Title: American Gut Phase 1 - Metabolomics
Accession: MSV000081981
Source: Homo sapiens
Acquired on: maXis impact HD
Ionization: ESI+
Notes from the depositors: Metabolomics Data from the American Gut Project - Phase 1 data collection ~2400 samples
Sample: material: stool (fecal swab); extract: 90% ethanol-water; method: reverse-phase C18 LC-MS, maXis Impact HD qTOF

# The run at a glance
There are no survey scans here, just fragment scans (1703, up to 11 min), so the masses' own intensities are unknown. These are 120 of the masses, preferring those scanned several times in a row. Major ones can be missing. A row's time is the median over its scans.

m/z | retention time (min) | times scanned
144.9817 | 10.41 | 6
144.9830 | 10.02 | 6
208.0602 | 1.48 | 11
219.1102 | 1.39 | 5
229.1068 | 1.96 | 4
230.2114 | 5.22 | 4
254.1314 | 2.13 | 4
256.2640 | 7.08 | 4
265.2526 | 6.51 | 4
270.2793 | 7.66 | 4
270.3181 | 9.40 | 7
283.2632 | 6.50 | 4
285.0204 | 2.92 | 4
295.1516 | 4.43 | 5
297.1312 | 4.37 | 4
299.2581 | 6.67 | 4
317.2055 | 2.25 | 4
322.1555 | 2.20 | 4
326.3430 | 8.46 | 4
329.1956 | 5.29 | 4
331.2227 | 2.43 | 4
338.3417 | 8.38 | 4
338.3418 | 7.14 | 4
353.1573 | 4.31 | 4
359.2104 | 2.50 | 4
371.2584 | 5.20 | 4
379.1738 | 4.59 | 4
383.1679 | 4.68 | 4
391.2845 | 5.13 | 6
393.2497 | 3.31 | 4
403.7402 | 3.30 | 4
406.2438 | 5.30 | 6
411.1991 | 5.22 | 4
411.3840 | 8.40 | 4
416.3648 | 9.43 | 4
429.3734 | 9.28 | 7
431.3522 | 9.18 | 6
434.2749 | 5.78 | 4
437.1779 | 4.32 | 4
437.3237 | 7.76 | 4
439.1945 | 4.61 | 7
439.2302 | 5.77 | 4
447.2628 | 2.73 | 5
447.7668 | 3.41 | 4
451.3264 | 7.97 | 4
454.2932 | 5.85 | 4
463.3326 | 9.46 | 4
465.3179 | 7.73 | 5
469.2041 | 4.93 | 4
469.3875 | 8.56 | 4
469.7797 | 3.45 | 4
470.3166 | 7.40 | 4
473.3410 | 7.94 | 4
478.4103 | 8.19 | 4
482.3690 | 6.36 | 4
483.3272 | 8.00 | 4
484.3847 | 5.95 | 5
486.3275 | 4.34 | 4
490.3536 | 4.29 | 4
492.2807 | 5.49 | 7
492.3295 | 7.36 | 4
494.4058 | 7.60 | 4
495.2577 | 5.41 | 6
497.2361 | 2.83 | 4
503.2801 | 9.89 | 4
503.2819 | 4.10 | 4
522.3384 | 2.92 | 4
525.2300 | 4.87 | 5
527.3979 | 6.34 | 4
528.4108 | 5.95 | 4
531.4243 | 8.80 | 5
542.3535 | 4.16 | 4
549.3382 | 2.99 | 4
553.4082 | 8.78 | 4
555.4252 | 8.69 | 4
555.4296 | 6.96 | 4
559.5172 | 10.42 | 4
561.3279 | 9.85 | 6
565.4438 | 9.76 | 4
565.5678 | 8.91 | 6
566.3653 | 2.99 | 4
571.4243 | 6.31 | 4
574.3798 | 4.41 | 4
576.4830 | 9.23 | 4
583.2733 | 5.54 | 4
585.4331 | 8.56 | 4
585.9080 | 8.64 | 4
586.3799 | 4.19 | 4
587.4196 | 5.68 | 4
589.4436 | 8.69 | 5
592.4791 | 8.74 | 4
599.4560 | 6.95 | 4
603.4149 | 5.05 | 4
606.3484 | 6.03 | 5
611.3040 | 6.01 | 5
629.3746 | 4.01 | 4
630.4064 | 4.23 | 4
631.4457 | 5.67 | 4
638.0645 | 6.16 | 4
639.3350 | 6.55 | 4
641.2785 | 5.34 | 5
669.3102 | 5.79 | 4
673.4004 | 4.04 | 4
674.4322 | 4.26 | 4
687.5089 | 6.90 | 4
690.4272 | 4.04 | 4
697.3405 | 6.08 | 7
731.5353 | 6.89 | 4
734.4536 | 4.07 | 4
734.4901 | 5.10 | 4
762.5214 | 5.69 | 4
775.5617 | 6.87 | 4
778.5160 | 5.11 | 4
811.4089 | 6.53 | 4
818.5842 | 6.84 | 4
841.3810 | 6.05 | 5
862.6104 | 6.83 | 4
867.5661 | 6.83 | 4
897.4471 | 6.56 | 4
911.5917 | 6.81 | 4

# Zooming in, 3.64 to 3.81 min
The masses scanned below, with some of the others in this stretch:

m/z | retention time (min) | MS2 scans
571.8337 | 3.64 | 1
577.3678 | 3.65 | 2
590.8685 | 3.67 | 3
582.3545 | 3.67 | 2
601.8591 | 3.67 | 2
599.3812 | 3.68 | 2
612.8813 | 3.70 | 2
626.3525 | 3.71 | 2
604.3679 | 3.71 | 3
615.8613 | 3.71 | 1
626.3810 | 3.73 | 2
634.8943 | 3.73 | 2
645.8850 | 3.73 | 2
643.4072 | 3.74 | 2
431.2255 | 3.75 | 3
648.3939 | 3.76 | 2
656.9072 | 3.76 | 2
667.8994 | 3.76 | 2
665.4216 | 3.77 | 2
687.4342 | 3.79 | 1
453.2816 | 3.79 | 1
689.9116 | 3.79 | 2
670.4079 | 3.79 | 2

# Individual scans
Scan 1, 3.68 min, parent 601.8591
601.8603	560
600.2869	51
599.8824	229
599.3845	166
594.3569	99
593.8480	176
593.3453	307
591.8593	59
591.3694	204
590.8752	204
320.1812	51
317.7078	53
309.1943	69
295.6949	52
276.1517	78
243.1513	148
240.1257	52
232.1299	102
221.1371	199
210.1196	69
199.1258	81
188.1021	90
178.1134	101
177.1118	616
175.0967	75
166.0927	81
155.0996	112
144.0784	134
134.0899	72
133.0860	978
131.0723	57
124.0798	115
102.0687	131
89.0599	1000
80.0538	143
By mass alone: 89.0599 C4H9O2+. Often a marker: 89.0599 (polyethylene glycol unit); isomers are possible.

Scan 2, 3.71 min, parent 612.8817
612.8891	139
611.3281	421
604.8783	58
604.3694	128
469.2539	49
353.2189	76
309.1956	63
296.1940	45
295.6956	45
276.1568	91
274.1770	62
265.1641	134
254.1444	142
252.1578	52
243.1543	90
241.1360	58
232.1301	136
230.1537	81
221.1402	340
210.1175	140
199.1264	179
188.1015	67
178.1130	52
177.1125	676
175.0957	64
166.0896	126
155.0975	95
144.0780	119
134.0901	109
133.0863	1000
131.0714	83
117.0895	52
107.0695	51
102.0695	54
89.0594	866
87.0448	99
By mass alone: 107.0695 C4H11O3+, 89.0594 C4H9O2+, 87.0448 C4H7O2+. Often a marker: 89.0594 (polyethylene glycol unit); isomers are possible.

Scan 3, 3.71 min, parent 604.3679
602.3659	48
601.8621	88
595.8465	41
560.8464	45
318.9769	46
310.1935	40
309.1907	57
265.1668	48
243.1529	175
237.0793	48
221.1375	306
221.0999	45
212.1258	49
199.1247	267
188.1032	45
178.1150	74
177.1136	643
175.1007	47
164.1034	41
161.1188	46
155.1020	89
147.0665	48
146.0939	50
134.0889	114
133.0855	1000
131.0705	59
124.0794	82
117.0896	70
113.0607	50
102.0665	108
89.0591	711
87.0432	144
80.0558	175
The ion is C30H54NO11+. This scan alone may not settle the call.
Peaks:
87.0432 = C4H7O2+
89.0591 = C4H9O2+
131.0705 = C6H11O3+
177.1136 = C11H15NO+•
221.1375 = C10H21O5+
309.1907 = C14H29O7+

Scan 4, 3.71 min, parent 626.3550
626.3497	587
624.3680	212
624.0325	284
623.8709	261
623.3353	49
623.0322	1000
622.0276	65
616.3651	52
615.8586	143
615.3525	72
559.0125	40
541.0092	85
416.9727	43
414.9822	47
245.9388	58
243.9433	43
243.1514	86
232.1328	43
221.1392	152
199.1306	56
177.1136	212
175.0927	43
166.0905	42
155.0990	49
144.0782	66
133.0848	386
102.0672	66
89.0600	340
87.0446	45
Tentative composition C30H53NNaO11+. This ion alone may not settle the call.

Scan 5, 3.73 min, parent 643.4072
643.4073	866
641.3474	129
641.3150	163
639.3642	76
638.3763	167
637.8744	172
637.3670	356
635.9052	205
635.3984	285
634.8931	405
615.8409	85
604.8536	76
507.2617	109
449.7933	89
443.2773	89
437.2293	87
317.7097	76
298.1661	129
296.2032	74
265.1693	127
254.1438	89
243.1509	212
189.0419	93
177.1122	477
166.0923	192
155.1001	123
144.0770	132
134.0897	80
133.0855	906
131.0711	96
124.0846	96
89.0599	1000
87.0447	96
Tentative composition C34H59O11+. This scan alone may not settle the call.

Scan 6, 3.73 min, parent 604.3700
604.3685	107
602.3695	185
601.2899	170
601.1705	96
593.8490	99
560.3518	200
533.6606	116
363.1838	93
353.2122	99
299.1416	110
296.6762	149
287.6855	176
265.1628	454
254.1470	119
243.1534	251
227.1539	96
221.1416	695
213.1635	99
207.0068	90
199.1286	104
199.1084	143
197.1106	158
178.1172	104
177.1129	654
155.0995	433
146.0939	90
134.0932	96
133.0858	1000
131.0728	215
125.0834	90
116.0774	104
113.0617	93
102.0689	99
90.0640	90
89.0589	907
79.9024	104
Tentative composition C30H54NO11+. This scan alone may not settle the call.
Peaks:
89.0589 = C4H9O2+
131.0728 = C9H9N+•
213.1635 = C16H21+
221.1416 = C13H19NO2+•
265.1628 = C12H25O6+
299.1416 = C22H19O+
560.3518 = C29H52O10+•
604.3685 = C30H54NO11+ precursor

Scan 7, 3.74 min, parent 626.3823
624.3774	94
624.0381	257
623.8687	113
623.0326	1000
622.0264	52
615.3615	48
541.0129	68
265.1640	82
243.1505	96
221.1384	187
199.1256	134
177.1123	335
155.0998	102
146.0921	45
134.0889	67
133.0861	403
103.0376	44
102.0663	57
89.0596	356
By mass alone: 89.0596 C4H9O2+. Often a marker: 89.0596 (polyethylene glycol unit); isomers are possible.

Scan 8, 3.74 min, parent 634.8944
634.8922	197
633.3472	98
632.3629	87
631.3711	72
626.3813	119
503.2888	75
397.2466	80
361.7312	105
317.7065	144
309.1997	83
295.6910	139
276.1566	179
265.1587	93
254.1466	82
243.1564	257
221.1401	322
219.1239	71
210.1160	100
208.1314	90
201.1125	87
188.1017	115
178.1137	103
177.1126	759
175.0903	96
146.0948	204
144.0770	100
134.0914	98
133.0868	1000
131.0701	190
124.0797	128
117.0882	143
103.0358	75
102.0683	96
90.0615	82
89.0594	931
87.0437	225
By mass alone: 89.0594 C4H9O2+, 87.0437 C4H7O2+. Often a marker: 89.0594 (polyethylene glycol unit); isomers are possible.

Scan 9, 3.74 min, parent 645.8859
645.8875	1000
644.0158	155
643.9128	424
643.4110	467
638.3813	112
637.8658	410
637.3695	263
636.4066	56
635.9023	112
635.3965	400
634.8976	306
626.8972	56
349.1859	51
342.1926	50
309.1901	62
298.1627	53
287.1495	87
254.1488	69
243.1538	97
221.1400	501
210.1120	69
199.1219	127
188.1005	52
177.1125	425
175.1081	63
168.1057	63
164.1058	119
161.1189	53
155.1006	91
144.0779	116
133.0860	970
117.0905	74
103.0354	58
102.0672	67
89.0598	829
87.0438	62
By mass alone: 89.0598 C4H9O2+, 87.0438 C4H7O2+. Often a marker: 89.0598 (polyethylene glycol unit); isomers are possible.

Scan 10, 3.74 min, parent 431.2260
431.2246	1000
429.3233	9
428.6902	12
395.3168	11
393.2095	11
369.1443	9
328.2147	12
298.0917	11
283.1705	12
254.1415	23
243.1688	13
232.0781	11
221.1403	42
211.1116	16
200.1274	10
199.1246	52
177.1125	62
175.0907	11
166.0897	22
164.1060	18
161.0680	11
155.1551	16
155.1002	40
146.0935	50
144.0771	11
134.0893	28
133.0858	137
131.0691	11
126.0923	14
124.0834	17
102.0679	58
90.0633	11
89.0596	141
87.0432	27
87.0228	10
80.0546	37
Tentative composition C19H36NaO9+. This ion alone may not settle the call.
Peaks:
87.0432 = C4H7O2+
89.0596 = C4H9O2+
131.0691 = C6H11O3+
177.1125 = C8H17O4+
211.1116 = C15H15O+
431.2246 = C19H36NaO9+ precursor

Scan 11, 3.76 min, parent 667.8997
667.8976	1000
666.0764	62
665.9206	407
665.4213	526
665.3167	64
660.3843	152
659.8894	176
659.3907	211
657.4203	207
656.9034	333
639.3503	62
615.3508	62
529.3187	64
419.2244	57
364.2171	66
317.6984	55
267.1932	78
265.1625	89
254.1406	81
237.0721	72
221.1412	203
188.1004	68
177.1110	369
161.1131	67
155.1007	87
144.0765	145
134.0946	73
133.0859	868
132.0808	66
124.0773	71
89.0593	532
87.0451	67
By mass alone: 132.0808 C9H10N+, 89.0593 C4H9O2+. Often a marker: 89.0593 (polyethylene glycol unit); isomers are possible.

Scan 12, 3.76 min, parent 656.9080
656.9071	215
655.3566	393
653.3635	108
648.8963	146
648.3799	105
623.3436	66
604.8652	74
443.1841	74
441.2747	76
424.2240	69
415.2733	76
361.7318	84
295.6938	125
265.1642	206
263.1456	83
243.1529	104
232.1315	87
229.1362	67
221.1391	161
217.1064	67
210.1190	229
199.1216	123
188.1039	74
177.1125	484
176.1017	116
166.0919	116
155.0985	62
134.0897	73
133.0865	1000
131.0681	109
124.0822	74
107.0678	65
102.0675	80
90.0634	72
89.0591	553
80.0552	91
By mass alone: 89.0591 C4H9O2+. Often a marker: 89.0591 (polyethylene glycol unit); isomers are possible.

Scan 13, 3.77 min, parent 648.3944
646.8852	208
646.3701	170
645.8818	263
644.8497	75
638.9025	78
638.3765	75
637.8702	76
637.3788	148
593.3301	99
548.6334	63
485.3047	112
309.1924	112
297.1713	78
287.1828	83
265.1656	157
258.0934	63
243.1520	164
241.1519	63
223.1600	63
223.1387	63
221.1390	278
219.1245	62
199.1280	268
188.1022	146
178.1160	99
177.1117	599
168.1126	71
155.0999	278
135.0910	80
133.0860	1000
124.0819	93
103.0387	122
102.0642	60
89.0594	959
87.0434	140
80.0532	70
Tentative composition C32H58NO12+. This scan alone may not settle the call.
Peaks:
87.0434 = C4H7O2+
89.0594 = C4H9O2+
103.0387 = C4H7O3+
177.1117 = C8H17O4+
221.1390 = C10H21O5+
265.1656 = C12H25O6+
309.1924 = C17H27NO4+•

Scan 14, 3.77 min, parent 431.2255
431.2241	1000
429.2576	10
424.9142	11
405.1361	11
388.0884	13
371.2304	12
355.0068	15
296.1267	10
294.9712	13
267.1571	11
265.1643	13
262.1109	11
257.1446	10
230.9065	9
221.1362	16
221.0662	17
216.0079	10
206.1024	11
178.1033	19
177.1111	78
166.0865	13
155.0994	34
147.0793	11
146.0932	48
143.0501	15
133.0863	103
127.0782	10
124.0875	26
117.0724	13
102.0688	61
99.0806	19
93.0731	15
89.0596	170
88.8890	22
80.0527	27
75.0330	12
By mass alone: 99.0806 C6H11O+, 89.0596 C4H9O2+. Often a marker: 89.0596 (polyethylene glycol unit); isomers are possible.

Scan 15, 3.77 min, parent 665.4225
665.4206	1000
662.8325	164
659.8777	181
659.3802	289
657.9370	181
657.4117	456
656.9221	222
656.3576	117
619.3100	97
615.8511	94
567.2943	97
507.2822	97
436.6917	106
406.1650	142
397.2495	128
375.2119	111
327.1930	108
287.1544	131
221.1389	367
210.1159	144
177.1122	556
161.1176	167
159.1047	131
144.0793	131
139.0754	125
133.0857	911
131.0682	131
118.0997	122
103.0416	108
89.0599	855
Tentative composition C32H66KO11+. This scan alone may not settle the call.

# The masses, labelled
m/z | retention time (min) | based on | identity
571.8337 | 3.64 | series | probably a PEG-type polymer or detergent, in a series 44.026 Da apart in neutral mass
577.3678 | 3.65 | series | probably a PEG-type polymer or detergent, in a series 44.026 Da apart in neutral mass
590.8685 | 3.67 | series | probably a PEG-type polymer or detergent, in a series 44.026 Da apart in neutral mass
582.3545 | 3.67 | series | probably a PEG-type polymer or detergent, in a series 44.026 Da apart in neutral mass
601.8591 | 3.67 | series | probably a PEG-type polymer or detergent, in a series 44.026 Da apart in neutral mass
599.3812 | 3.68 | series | probably a PEG-type polymer or detergent, in a series 44.026 Da apart in neutral mass
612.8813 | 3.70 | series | probably a PEG-type polymer or detergent, in a series 44.026 Da apart in neutral mass
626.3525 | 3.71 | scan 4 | tentatively C30H53NNaO11+
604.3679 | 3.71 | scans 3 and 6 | probably C30H54NO11+, in a PEG-type series, so probably a contaminant
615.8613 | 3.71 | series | probably a PEG-type polymer or detergent, in a series 44.026 Da apart in neutral mass
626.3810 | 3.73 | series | probably a PEG-type polymer or detergent, in a series 44.026 Da apart in neutral mass
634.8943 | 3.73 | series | probably a PEG-type polymer or detergent, in a series 44.026 Da apart in neutral mass
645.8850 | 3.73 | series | probably a PEG-type polymer or detergent, in a series 44.026 Da apart in neutral mass
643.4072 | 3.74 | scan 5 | tentatively C34H59O11+, in a PEG-type series, so probably a contaminant
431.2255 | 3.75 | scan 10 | tentatively C19H36NaO9+
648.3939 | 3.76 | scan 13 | tentatively C32H58NO12+, in a PEG-type series, so probably a contaminant
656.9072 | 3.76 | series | probably a PEG-type polymer or detergent, in a series 44.026 Da apart in neutral mass
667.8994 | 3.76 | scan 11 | unknown
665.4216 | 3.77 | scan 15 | tentatively C32H66KO11+
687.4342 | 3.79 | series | probably a PEG-type polymer or detergent, in a series 44.026 Da apart in neutral mass
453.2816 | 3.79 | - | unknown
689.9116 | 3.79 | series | probably a PEG-type polymer or detergent, in a series 44.026 Da apart in neutral mass
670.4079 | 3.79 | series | probably a PEG-type polymer or detergent, in a series 44.026 Da apart in neutral mass